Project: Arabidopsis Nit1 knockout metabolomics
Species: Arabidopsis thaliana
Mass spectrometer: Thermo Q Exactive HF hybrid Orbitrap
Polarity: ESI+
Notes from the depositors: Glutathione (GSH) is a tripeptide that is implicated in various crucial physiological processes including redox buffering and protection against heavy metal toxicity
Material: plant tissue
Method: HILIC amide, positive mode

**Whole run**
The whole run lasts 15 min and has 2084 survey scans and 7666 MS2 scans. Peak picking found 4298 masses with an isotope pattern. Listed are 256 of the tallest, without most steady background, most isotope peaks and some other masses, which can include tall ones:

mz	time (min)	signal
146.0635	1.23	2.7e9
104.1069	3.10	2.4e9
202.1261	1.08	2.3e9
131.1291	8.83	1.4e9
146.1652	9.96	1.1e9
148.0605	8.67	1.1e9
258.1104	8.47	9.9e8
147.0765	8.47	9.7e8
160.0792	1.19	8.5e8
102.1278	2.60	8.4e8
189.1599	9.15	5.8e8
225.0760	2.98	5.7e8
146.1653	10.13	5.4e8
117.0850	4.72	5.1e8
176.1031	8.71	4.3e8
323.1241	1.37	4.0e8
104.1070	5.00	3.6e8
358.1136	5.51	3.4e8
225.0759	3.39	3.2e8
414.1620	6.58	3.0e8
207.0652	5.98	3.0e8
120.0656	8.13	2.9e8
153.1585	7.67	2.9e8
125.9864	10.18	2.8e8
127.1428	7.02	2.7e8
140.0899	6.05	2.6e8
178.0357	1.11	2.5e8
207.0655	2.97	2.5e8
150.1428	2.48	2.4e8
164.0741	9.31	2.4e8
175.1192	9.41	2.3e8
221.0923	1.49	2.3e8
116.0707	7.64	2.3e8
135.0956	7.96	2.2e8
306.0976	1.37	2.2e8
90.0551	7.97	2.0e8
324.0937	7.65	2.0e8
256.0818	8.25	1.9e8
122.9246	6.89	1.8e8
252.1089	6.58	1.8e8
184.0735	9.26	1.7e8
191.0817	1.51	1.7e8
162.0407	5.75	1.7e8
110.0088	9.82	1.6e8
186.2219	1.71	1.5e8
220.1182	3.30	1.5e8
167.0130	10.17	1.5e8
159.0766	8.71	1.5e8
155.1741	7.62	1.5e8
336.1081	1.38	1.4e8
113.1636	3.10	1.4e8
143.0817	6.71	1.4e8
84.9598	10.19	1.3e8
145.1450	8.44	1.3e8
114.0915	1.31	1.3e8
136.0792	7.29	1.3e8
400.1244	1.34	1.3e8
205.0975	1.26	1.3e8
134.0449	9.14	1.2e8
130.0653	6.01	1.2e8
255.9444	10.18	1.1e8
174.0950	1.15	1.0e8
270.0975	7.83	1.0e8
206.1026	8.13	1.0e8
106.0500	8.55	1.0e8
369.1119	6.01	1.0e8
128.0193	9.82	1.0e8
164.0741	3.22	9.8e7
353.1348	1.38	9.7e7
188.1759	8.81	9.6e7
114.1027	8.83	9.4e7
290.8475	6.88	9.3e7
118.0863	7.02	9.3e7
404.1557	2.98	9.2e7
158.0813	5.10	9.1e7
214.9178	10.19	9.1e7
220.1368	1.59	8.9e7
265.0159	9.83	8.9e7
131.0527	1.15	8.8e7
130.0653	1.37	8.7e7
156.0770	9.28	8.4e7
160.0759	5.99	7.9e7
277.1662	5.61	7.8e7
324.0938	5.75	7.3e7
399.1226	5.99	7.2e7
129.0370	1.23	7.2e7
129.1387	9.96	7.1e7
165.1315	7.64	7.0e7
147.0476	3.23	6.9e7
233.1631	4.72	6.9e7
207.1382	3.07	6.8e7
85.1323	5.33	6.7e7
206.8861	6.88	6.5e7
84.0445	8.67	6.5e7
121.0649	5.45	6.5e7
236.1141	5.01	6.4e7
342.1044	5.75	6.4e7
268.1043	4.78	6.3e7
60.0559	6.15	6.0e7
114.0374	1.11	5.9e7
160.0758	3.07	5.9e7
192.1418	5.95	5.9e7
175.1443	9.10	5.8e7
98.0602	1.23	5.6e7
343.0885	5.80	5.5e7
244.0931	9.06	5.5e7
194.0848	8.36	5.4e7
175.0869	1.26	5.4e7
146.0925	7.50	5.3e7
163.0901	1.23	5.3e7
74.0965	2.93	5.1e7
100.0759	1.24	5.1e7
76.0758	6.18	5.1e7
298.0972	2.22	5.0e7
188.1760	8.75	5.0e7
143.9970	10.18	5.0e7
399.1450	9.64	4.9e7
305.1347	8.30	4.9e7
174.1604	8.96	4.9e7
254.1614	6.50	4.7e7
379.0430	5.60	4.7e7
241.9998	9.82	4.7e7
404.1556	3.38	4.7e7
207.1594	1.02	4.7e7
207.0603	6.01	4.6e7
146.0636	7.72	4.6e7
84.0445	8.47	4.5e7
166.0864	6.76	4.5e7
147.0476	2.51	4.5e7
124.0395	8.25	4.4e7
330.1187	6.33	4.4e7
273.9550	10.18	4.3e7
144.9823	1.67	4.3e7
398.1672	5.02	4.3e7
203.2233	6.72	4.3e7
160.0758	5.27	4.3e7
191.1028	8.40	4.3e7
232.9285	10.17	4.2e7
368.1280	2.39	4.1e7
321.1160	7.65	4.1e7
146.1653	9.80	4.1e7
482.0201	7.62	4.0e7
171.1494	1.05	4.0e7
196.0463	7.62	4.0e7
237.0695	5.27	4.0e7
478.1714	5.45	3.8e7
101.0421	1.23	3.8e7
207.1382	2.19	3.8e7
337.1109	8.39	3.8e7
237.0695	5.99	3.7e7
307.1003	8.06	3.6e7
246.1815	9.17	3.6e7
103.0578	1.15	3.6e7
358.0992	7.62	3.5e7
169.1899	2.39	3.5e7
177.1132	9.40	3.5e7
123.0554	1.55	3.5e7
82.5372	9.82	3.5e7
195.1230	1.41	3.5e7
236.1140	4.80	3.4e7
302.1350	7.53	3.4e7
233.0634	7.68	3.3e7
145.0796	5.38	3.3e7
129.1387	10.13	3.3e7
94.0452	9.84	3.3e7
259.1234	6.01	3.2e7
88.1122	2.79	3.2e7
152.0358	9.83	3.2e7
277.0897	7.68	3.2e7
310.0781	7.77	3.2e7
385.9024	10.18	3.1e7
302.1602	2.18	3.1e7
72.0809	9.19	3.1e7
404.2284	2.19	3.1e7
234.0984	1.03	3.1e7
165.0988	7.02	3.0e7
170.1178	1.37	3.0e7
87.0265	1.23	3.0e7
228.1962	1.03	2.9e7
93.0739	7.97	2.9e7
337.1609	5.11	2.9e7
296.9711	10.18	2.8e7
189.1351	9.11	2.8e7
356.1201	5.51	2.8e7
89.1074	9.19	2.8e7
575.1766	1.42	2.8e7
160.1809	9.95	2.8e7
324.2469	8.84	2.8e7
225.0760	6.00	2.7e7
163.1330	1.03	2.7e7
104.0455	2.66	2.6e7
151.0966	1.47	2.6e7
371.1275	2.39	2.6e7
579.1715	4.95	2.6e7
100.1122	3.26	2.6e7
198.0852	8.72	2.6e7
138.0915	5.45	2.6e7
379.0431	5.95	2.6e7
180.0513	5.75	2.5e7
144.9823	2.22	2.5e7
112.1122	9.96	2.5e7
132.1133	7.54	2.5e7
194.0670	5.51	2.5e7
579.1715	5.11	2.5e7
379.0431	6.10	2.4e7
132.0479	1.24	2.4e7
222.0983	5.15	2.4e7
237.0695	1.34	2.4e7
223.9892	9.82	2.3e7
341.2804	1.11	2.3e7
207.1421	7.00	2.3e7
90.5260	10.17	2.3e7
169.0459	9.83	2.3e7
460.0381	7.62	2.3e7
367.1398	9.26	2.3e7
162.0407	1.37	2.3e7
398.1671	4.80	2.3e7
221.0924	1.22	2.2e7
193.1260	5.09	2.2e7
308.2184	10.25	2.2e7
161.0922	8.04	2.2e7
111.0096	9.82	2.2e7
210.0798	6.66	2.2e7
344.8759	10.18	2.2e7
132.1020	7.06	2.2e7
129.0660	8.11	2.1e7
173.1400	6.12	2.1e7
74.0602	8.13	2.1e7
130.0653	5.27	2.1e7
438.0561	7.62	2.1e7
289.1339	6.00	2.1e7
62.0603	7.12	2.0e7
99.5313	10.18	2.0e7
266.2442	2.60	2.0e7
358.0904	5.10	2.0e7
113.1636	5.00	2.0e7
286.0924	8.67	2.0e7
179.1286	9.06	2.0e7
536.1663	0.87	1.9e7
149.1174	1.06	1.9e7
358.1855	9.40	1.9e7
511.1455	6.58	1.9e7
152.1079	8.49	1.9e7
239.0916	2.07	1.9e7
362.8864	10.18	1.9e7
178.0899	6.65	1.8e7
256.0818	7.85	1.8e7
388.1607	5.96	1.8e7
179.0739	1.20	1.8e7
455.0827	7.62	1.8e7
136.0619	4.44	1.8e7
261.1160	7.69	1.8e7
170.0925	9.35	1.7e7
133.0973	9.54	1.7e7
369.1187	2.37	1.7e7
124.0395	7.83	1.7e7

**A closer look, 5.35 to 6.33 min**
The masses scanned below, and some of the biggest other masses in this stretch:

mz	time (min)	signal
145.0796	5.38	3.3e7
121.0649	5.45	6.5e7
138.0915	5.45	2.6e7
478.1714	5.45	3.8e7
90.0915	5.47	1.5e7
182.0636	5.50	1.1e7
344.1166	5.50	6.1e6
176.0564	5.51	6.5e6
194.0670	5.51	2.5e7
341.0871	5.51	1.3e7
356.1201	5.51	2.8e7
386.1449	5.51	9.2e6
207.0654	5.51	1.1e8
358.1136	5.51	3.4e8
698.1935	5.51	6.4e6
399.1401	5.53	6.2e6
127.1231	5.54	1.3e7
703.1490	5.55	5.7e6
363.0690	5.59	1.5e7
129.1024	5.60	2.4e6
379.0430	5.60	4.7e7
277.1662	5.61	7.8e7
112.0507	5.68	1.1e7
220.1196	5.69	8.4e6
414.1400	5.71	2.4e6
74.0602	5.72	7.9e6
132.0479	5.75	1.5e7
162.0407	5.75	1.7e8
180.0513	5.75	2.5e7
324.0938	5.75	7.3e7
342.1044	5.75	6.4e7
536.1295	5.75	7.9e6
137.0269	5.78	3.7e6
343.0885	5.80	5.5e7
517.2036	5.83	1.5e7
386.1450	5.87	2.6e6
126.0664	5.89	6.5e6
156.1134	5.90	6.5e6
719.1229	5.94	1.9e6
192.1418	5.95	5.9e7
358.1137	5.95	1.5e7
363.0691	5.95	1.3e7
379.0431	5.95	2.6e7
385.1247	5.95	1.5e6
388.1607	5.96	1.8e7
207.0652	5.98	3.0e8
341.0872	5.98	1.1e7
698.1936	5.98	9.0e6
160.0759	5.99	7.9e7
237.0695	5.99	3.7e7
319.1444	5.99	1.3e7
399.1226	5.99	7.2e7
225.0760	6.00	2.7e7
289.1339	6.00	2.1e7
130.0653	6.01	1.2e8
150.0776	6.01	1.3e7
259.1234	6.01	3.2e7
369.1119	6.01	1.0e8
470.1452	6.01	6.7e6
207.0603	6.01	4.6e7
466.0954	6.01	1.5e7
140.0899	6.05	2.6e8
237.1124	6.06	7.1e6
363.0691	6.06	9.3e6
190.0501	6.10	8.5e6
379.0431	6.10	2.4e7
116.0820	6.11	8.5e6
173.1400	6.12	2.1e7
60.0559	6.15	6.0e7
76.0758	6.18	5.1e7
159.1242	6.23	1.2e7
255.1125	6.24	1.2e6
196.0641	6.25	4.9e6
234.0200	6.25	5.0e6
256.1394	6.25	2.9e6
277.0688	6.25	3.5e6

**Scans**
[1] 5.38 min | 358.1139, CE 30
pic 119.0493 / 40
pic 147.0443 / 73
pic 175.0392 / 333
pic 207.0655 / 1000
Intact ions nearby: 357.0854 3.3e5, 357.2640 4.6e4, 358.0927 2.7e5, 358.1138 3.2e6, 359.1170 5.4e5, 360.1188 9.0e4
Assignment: The ion is C15H20NO9+. Class: Cinnamic acids and derivatives.
Peak assignments:
147.0443 = C9H7O2+
175.0392 = C10H7O3+
207.0655 = C11H11O4+

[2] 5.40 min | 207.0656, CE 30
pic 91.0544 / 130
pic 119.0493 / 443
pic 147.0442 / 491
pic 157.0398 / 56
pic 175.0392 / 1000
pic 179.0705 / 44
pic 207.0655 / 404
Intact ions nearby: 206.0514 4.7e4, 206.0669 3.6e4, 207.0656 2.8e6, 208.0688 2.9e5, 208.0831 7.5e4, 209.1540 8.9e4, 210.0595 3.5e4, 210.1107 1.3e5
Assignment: Appears at about the same time as scan 1, which has this ion among its fragments, so it may be a piece formed before the scan. Going by this scan only: The ion is C11H11O4+.
Peak assignments:
91.0544 = C7H7+
119.0493 = C8H7O+ (loss of C3H4O3)
147.0442 = C9H7O2+ (loss of C2H4O2)
175.0392 = C10H7O3+ (loss of CH4O)
179.0705 = C10H11O3+ (loss of CO)
207.0655 = C11H11O4+ precursor

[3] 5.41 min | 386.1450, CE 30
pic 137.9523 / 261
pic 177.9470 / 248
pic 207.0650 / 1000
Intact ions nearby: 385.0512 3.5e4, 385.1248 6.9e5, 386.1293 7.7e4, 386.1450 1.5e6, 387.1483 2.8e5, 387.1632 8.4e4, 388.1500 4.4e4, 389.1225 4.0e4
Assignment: The ion is C17H24NO9+.
Peak assignments:
207.0650 = C11H11O4+

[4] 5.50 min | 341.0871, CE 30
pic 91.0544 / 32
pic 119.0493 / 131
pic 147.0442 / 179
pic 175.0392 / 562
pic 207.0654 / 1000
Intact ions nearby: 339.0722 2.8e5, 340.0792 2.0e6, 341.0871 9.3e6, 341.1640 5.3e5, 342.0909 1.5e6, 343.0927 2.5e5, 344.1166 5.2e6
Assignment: Comes out with scan 1, and together they fit one molecule, C15H16O9, as [M+NH4]+ there and [M+H]+ here. Neutral formula C15H16O9 ([M+H]+); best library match Sinapoyl malate, SMILES COc1cc(C=CC(=O)OC(CC(=O)O)C(=O)O)cc(OC)c1O.
Peak assignments:
91.0544 = C7H7+ benzyl/tropylium
119.0493 = C8H7O+
147.0442 = C9H7O2+ coumaroyl acylium
175.0392 = C10H7O3+
207.0654 = C11H11O4+ (piece *C(=O)C=Cc1cc(OC)c(O)c(OC)c1)

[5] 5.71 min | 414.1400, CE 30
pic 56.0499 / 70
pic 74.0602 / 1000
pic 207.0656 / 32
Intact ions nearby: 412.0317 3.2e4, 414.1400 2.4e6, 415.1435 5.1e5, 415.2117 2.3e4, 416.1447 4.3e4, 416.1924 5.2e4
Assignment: Ion formula probably C18H24NO10+.
Peak assignments:
56.0499 = C3H6N+
74.0602 = C3H8NO+

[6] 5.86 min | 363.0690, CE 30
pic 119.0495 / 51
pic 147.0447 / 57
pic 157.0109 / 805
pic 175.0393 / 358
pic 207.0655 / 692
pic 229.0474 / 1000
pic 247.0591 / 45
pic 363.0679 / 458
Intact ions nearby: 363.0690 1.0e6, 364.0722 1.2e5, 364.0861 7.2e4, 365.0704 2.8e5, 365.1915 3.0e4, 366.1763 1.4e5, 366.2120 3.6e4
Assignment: [M+Na]+ of C15H16O9, probably Sinapoyl malate, COc1cc(C=CC(=O)OC(CC(=O)O)C(=O)O)cc(OC)c1O.
Chance of each structure for C15H16O9 [M+Na]+:
Sinapoyl malate, COc1cc(C=CC(=O)OC(CC(=O)O)C(=O)O)cc(OC)c1O 0.83
something else 0.17
Peak assignments:
119.0495 = C8H7O+
147.0447 = C9H7O2+ coumaroyl acylium
157.0109 = C4H6NaO5+
175.0393 = C10H7O3+
207.0655 = C11H11O4+ (piece *C(=O)C=Cc1cc(OC)c(O)c(OC)c1)
229.0474 = C11H10NaO4+
363.0679 = C15H16NaO9+ precursor

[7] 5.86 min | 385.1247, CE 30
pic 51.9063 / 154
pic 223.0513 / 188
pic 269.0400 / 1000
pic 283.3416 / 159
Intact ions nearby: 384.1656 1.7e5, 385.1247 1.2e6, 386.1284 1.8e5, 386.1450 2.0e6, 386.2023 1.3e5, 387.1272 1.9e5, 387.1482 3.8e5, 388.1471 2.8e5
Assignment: The ion is C17H23N2O6S+. The selected precursor is its M+2 isotope peak.

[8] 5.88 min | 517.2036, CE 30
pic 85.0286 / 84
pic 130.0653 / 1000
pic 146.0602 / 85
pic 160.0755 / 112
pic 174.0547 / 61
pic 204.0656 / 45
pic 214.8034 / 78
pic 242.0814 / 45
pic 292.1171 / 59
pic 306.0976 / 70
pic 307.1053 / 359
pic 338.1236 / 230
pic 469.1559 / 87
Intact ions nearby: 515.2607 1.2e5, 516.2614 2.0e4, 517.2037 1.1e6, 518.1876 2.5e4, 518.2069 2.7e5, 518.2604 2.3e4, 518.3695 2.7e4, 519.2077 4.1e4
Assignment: Tentatively O=C(O)Cc1cn(C2OC(CO)C(O)C(O)C2OC2OC(CO)C(O)C(O)C2O)c2ccccc12 or a related isomer (C22H29NO12, [M+NH4]+).
Peak assignments:
85.0286 = C4H5O2+
130.0653 = C9H8N+
146.0602 = C9H8NO+
160.0755 = C10H10NO+
174.0547 = C10H8NO2+
204.0656 = C11H10NO3+
242.0814 = C14H12NO3+
306.0976 = C15H16NO6+
307.1053 = C15H17NO6+•
338.1236 = C16H20NO7+

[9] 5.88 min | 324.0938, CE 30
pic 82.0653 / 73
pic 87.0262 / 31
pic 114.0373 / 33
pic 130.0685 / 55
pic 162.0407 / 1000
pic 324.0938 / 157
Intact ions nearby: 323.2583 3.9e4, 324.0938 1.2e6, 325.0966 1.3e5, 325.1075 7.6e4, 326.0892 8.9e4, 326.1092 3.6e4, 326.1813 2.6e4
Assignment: Ion formula probably C12H22NO5S2+.
Peak assignments:
82.0653 = C5H8N+
130.0685 = C6H12NS+
162.0407 = C6H12NS2+
324.0938 = C12H22NO5S2+ precursor

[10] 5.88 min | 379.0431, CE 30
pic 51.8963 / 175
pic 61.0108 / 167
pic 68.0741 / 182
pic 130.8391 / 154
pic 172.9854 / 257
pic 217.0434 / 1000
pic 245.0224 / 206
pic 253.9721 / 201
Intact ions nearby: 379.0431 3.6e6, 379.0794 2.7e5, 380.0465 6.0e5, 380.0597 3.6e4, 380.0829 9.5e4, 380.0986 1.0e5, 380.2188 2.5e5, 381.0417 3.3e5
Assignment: Elutes with scan 6, and together they fit one molecule, C15H16O9, as [M+Na]+ there and [M+K]+ here. Without that clue: Ranked ion formulas (unconfirmed): C10H18N2NaO8P2+, score 0.73. If right, neutral C10H18N2O8P2, [M+Na]+.

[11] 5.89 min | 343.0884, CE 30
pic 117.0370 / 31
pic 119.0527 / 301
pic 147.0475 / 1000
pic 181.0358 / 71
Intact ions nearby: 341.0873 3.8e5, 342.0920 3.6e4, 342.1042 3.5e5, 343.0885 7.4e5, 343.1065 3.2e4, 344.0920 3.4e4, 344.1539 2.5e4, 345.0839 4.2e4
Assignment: Ranked ion formulas (unconfirmed): C12H23O7S2+, score 0.26.

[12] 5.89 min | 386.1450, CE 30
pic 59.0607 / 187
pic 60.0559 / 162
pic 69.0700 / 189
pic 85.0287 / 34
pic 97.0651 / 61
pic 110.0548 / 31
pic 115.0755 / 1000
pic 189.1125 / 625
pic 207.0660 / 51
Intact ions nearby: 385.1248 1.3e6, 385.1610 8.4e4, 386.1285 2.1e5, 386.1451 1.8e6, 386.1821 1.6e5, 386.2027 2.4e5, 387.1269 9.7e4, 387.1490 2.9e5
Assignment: The ion is C17H24NO9+. This scan alone may not settle the call.
Peak assignments:
69.0700 = C5H9+
97.0651 = C6H9O+
115.0755 = C6H11O2+
189.1125 = C9H17O4+
207.0660 = C11H11O4+

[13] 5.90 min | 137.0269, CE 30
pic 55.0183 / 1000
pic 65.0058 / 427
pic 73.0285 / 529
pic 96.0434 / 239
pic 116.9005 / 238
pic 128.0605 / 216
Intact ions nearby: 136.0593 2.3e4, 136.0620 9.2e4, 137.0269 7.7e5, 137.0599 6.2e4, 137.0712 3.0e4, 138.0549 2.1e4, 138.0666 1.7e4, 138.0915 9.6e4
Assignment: Tentatively 3-methylsulfinylpropanoic acid, C[S+]([O-])CCC(=O)O (C4H8O3S, [M+H]+).
Chance of each structure for C4H8O3S [M+H]+:
3-methylsulfinylpropanoic acid, C[S+]([O-])CCC(=O)O 0.69
something else 0.31
Peak assignments:
55.0183 = C3H3O+
65.0058 = CH5OS+ (loss of C3H4O2)
73.0285 = C3H5O2+ (loss of CH4OS)

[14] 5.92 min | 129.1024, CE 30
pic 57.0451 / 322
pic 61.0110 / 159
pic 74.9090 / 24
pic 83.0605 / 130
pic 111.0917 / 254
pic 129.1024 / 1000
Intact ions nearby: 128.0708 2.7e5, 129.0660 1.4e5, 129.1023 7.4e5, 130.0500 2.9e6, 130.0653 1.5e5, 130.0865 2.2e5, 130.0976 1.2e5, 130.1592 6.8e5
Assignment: Likely formula C6H12N2O ([M+H]+, ion C6H13N2O+).
Peak assignments:
57.0451 = C2H5N2+ (loss of C4H8O)
83.0605 = C4H7N2+ (loss of C2H6O)
111.0917 = C6H11N2+ (loss of H2O)
129.1024 = C6H13N2O+ precursor

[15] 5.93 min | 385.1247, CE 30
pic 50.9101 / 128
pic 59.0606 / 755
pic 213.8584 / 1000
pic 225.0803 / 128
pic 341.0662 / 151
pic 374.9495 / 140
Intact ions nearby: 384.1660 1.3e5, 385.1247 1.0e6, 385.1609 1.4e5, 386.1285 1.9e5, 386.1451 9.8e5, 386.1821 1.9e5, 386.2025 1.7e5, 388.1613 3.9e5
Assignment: The ion is C17H23N2O6S+. The selected precursor is its M+2 isotope peak.

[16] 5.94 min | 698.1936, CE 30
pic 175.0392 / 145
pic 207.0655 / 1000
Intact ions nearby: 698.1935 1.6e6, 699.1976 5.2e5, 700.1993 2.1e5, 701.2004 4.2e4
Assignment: Likely formula C30H32O18 ([M+NH4]+, ion C30H36NO18+).
Peak assignments:
175.0392 = C10H7O3+
207.0655 = C11H11O4+

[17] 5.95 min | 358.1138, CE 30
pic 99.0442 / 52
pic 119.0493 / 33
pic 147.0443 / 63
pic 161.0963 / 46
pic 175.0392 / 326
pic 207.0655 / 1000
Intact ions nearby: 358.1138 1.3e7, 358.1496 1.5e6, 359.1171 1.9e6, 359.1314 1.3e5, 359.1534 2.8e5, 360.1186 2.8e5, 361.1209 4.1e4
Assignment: Appears at about the same time as scan 6, and the two masses fit one molecule, C15H16O9, as [M+Na]+ there and [M+NH4]+ here. Tentatively Sinapoyl malate, COc1cc(C=CC(=O)OC(CC(=O)O)C(=O)O)cc(OC)c1O (C15H16O9, [M+NH4]+).
Chance of each structure for C15H16O9 [M+NH4]+:
Sinapoyl malate, COc1cc(C=CC(=O)OC(CC(=O)O)C(=O)O)cc(OC)c1O 0.55
something else 0.45
Peak assignments:
99.0442 = C5H7O2+
147.0443 = C9H7O2+
161.0963 = C11H13O+
175.0392 = C10H7O3+
207.0655 = C11H11O4+

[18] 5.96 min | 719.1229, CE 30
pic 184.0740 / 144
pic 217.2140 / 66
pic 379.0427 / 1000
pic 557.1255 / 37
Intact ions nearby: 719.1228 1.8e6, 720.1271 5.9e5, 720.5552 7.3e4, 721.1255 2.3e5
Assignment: Elutes with scan 6, and together they fit one molecule, C15H16O9, as [M+Na]+ there and [2M+K]+ here. The ion is then C30H32KO18+.
Peak assignments:
379.0427 = C15H16KO9+

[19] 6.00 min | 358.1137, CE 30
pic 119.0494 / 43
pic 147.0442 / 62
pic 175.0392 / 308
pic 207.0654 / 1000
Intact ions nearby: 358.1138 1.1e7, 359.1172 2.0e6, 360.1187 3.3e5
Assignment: Elutes with scan 6, and together they fit one molecule, C15H16O9, as [M+Na]+ there and [M+NH4]+ here. Tentatively Sinapoyl malate, COc1cc(C=CC(=O)OC(CC(=O)O)C(=O)O)cc(OC)c1O (C15H16O9, [M+NH4]+).
Chance of each structure for C15H16O9 [M+NH4]+:
Sinapoyl malate, COc1cc(C=CC(=O)OC(CC(=O)O)C(=O)O)cc(OC)c1O 0.55
something else 0.45
Peak assignments:
119.0494 = C8H7O+
147.0442 = C9H7O2+
175.0392 = C10H7O3+
207.0654 = C11H11O4+

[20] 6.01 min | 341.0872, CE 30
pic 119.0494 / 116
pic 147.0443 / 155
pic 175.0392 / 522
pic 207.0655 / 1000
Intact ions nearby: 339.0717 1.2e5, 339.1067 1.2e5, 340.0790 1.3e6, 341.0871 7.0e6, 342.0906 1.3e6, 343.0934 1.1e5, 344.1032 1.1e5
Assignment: Level 3: C15H16O9 | [M+H]+ | Sinapoyl malate or isomer | COc1cc(C=CC(=O)OC(CC(=O)O)C(=O)O)cc(OC)c1O.
Peak assignments:
119.0494 = C8H7O+
147.0443 = C9H7O2+
175.0392 = C10H7O3+
207.0655 = C11H11O4+

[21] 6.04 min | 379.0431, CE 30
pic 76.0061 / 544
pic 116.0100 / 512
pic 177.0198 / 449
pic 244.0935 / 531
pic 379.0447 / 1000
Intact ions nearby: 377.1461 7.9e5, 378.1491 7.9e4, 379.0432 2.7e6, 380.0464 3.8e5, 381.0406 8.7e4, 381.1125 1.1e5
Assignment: The ion is C15H16KO9+. This ion alone may not settle the call.

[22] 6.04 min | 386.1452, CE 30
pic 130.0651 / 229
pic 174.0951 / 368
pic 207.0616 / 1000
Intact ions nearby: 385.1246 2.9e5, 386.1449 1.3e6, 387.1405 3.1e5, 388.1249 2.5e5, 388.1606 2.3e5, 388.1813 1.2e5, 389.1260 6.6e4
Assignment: Ion formula probably C17H24NO9+. This ion alone may not settle the call. Some main peaks are unassigned, so the spectrum may be mixed.

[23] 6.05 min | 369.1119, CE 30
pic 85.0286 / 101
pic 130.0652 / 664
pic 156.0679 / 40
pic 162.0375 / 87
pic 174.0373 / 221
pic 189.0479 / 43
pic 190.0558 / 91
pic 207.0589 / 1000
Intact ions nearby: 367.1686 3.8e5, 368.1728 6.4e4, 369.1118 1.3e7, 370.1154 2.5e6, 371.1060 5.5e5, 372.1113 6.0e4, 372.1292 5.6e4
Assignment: [M+H]+ of C16H20N2O6S, probably 3-Indolylmethyldesulfoglucosinolate, OCC1OC(SC(Cc2c[nH]c3ccccc23)=NO)C(O)C(O)C1O.
Chance of each structure for C16H20N2O6S [M+H]+:
3-Indolylmethyldesulfoglucosinolate, OCC1OC(SC(Cc2c[nH]c3ccccc23)=NO)C(O)C(O)C1O 0.78
something else 0.22
Peak assignments:
85.0286 = C4H5O2+
130.0652 = C9H8N+ indolylmethyl (quinolinium)
162.0375 = C9H8NS+
174.0373 = C10H8NS+
189.0479 = C10H9N2S+
207.0589 = C10H11N2OS+ (piece *SC(Cc1c[nH]c2ccccc12)=NO)

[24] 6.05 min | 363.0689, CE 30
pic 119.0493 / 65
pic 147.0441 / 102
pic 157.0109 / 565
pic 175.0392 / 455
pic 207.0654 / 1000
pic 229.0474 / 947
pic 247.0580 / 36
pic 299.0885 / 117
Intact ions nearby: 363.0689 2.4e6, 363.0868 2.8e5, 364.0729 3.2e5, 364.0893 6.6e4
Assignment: Tentatively Sinapoyl malate, COc1cc(C=CC(=O)OC(CC(=O)O)C(=O)O)cc(OC)c1O (C15H16O9, [M+Na]+).
Chance of each structure for C15H16O9 [M+Na]+:
Sinapoyl malate, COc1cc(C=CC(=O)OC(CC(=O)O)C(=O)O)cc(OC)c1O 0.68
something else 0.32
Peak assignments:
119.0493 = C8H7O+
147.0441 = C9H7O2+
157.0109 = C4H6NaO5+
175.0392 = C10H7O3+
207.0654 = C11H11O4+
229.0474 = C11H10NaO4+

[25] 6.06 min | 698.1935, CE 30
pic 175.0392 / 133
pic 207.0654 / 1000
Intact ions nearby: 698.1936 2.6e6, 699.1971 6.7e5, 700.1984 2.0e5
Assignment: Appears at about the same time as scan 20, and together they fit one molecule, C15H16O9, as [M+H]+ there and [2M+NH4]+ here. That would make the ion C30H36NO18+.
Peak assignments:
175.0392 = C10H7O3+
207.0654 = C11H11O4+

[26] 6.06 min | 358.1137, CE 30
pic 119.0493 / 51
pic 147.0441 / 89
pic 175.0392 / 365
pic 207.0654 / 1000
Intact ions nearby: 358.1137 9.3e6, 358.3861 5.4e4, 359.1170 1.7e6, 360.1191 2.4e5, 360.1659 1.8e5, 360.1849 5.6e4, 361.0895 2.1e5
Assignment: This mass peaks at the same time as that of scan 6, and the two masses fit one molecule, C15H16O9, as [M+Na]+ there and [M+NH4]+ here. Tentatively Sinapoyl malate, COc1cc(C=CC(=O)OC(CC(=O)O)C(=O)O)cc(OC)c1O (C15H16O9, [M+NH4]+).
Chance of each structure for C15H16O9 [M+NH4]+:
Sinapoyl malate, COc1cc(C=CC(=O)OC(CC(=O)O)C(=O)O)cc(OC)c1O 0.55
something else 0.45
Peak assignments:
119.0493 = C8H7O+
147.0441 = C9H7O2+
175.0392 = C10H7O3+
207.0654 = C11H11O4+

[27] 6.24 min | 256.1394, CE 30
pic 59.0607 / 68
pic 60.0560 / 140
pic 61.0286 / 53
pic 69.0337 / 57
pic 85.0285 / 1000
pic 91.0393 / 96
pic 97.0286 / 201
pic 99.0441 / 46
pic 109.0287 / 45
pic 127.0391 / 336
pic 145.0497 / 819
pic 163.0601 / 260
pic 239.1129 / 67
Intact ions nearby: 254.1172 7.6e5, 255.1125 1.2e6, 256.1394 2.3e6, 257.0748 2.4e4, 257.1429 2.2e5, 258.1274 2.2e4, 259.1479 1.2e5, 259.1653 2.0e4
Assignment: Tentatively 2-Hydroxypropyl beta-D-glucopyranoside, CC(O)COC1OC(CO)C(O)C(O)C1O or a related isomer (C9H18O7, [M+NH4]+). Class: Organooxygen compounds.
Chance of each structure for C9H18O7 [M+NH4]+:
2-Hydroxypropyl beta-D-glucopyranoside, CC(O)COC1OC(CO)C(O)C(O)C1O 0.24
something else 0.76
Peak assignments:
61.0286 = C2H5O2+
69.0337 = C4H5O+
85.0285 = C4H5O2+
91.0393 = C3H7O3+
97.0286 = C5H5O2+
99.0441 = C5H7O2+
109.0287 = C6H5O2+
127.0391 = C6H7O3+
145.0497 = C6H9O4+
163.0601 = C6H11O5+
239.1129 = C9H19O7+ (loss of NH3)

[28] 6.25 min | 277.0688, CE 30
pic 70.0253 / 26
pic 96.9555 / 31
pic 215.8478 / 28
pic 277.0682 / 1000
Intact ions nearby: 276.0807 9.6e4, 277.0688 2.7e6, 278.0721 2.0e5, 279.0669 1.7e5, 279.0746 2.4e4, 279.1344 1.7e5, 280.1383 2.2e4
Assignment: Comes out with scan 27, and the two masses fit one molecule, C9H18O7, as [M+NH4]+ there and [M+K]+ here. That would make the ion C9H18KO7+.

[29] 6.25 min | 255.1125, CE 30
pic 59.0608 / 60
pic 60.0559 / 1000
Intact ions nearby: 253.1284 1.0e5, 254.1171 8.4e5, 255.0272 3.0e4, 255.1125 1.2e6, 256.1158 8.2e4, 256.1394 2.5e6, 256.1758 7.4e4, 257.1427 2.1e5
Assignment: Ion formula probably C7H19N4O4S+.
Peak assignments:
59.0608 = C2H7N2+

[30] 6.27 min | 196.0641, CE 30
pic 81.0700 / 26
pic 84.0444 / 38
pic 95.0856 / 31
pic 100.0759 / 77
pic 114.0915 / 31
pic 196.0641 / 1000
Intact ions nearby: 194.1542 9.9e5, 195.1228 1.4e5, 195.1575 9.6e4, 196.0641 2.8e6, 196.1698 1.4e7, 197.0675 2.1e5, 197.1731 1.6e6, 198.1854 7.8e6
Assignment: [M+H]+ of C6H13NO4S; probably MES, O=S(=O)(O)CCN1CCOCC1 or a near isomer. The spectrum may be mixed.
Chance of each structure for C6H13NO4S [M+H]+:
MES, O=S(=O)(O)CCN1CCOCC1 0.47
something else 0.53
Peak assignments:
81.0700 = C6H9+
84.0444 = C4H6NO+
100.0759 = C5H10NO+ (loss of CH4O3S)
114.0915 = C6H12NO+ (loss of H2O3S)
196.0641 = C6H14NO4S+ precursor

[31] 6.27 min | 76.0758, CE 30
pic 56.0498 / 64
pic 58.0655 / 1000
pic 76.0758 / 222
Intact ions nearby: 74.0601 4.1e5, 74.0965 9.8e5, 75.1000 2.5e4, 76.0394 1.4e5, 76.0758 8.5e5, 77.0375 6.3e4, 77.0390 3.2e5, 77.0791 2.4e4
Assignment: [M+H]+ of C3H9NO, probably N-Methylethanolamine, CNCCO. Class: Organonitrogen compounds.
Chance of each structure for C3H9NO [M+H]+:
N-Methylethanolamine, CNCCO 0.74
Trimethylamine N-oxide, C[N+](C)(C)[O-] 0.04
something else 0.22
Peak assignments:
58.0655 = C3H8N+ (loss of H2O)
76.0758 = C3H10NO+ precursor

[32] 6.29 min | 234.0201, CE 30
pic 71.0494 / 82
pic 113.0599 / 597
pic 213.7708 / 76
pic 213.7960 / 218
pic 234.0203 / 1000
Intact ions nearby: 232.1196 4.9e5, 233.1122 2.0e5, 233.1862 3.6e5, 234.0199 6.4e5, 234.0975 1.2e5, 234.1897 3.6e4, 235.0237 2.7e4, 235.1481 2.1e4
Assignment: Comes out with scan 30, and the two masses fit one molecule, C6H13NO4S, as [M+H]+ there and [M+K]+ here. [M+K]+ of C6H13NO4S, probably MES, O=S(=O)(O)CCN1CCOCC1. This ion alone may not settle the call.
Peak assignments:
71.0494 = C4H7O+
113.0599 = C6H9O2+
234.0203 = C6H13KNO4S+ precursor

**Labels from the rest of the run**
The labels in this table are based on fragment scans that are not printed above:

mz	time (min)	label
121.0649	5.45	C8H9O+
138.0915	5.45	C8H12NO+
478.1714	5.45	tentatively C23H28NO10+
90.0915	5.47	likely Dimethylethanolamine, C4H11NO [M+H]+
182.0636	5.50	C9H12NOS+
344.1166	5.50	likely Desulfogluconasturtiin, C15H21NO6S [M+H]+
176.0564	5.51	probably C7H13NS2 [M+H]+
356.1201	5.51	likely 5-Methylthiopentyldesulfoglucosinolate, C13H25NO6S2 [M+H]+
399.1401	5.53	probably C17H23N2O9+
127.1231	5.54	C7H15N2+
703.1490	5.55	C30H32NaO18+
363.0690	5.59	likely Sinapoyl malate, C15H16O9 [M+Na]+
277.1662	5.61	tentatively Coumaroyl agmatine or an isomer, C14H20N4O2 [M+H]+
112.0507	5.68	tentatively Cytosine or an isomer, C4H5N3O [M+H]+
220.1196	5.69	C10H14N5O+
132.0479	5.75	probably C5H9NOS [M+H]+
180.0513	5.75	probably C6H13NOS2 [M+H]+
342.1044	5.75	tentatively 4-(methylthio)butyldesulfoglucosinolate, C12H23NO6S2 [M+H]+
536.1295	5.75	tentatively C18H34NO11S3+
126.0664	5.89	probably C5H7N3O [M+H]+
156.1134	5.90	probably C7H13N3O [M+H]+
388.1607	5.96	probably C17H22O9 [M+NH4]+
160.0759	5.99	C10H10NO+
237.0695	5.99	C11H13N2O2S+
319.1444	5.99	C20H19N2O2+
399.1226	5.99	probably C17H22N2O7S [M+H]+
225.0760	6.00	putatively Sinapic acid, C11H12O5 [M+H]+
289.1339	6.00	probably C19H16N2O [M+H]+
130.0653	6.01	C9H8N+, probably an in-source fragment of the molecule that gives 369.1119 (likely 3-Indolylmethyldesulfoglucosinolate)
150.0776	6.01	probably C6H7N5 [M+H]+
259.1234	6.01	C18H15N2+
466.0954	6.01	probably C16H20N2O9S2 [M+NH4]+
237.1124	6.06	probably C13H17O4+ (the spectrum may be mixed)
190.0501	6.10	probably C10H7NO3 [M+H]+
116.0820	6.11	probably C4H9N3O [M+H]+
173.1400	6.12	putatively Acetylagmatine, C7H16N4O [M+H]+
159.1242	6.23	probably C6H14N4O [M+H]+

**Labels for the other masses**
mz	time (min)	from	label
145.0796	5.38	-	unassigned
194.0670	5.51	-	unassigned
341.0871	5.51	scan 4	putatively Sinapoyl malate, C15H16O9 [M+H]+
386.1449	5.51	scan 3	C17H24NO9+
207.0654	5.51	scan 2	C11H11O4+
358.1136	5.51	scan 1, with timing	probably [M+NH4]+ of the molecule that gives 341.0871 (putatively Sinapoyl malate)
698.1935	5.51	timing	probably [2M+NH4]+ of the molecule that gives 341.0871 (putatively Sinapoyl malate)
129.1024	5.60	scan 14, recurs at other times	probably C6H12N2O [M+H]+ (perhaps background, or a peak's tail)
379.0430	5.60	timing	probably [M+K]+ of the molecule that gives 363.0690 (likely Sinapoyl malate)
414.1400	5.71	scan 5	tentatively C18H24NO10+
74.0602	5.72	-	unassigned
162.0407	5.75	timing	probably [M+H-H2O]+ of the molecule that gives 180.0513 (C6H13NOS2)
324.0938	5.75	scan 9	tentatively C12H22NO5S2+
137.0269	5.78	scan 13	tentatively 3-methylsulfinylpropanoic acid, C4H8O3S [M+H]+
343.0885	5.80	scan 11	unassigned
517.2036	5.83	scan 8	tentatively O=C(O)Cc1cn(C2OC(CO)C(O)C(O)C2OC2OC(CO)C(O)C(O)C2O)c2ccccc12 or an isomer, C22H29NO12 [M+NH4]+
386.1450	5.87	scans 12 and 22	probably C17H24NO9+
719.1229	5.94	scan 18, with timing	probably [2M+K]+ of the molecule that gives 363.0691 (likely Sinapoyl malate)
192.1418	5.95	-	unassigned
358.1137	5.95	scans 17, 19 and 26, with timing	probably [M+NH4]+ of the molecule that gives 363.0691 (likely Sinapoyl malate)
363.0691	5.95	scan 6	likely Sinapoyl malate, C15H16O9 [M+Na]+
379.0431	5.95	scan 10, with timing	probably [M+K]+ of the molecule that gives 363.0691 (likely Sinapoyl malate)
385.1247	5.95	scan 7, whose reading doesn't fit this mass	unassigned
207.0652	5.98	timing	probably [M+H-H2O]+ of the molecule that gives 225.0760 (putatively Sinapic acid)
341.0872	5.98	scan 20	tentatively Sinapoyl malate or an isomer, C15H16O9 [M+H]+
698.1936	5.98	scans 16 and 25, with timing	probably [2M+NH4]+ of the molecule that gives 341.0872 (tentatively Sinapoyl malate or an isomer)
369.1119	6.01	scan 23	likely 3-Indolylmethyldesulfoglucosinolate, C16H20N2O6S [M+H]+
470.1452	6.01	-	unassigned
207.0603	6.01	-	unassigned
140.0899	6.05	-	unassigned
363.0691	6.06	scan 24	tentatively Sinapoyl malate, C15H16O9 [M+Na]+
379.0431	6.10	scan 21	probably C15H16KO9+
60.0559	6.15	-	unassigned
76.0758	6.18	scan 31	likely N-Methylethanolamine, C3H9NO [M+H]+
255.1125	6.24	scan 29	tentatively C7H19N4O4S+
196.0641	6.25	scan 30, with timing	probably [M+H]+ of the molecule that gives 234.0200 (likely MES), usually a lab contaminant
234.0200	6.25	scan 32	likely MES, C6H13NO4S [M+K]+, usually a lab contaminant
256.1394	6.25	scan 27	tentatively 2-Hydroxypropyl beta-D-glucopyranoside or an isomer, C9H18O7 [M+NH4]+
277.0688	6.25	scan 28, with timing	probably [M+K]+ of the molecule that gives 256.1394 (tentatively 2-Hydroxypropyl beta-D-glucopyranoside or an isomer)

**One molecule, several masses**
- At 5.51 min, 3 masses probably come from one molecule, putatively Sinapoyl malate (C15H16O9): 341.0871 [M+H]+, 358.1136 [M+NH4]+ and 698.1935 [2M+NH4]+.
- At 5.59 min, 2 masses probably come from one molecule, likely Sinapoyl malate (C15H16O9): 363.0690 [M+Na]+ and 379.0430 [M+K]+.
- At 5.75 min, 2 masses probably come from one molecule, C6H13NOS2: 180.0513 [M+H]+ and 162.0407 [M+H-H2O]+.
- At 5.95 min, 4 masses probably come from one molecule, likely Sinapoyl malate (C15H16O9): 363.0691 [M+Na]+, 358.1137 [M+NH4]+, 379.0431 [M+K]+ and 719.1229 [2M+K]+.
- At 5.98 min, 2 masses probably come from one molecule, tentatively Sinapoyl malate or an isomer (C15H16O9): 341.0872 [M+H]+ and 698.1936 [2M+NH4]+.
- At 6.00 min, 2 masses probably come from one molecule, putatively Sinapic acid (C11H12O5): 225.0760 [M+H]+ and 207.0652 [M+H-H2O]+.
- At 6.01 min, 2 masses probably come from one molecule, likely 3-Indolylmethyldesulfoglucosinolate (C16H20N2O6S): 369.1119 [M+H]+ and 130.0653 fragment.
- At 6.25 min, 2 masses probably come from one molecule, likely MES (C6H13NO4S), usually a lab contaminant: 234.0200 [M+K]+ and 196.0641 [M+H]+.
- At 6.25 min, 2 masses probably come from one molecule, tentatively 2-Hydroxypropyl beta-D-glucopyranoside or an isomer (C9H18O7): 256.1394 [M+NH4]+ and 277.0688 [M+K]+.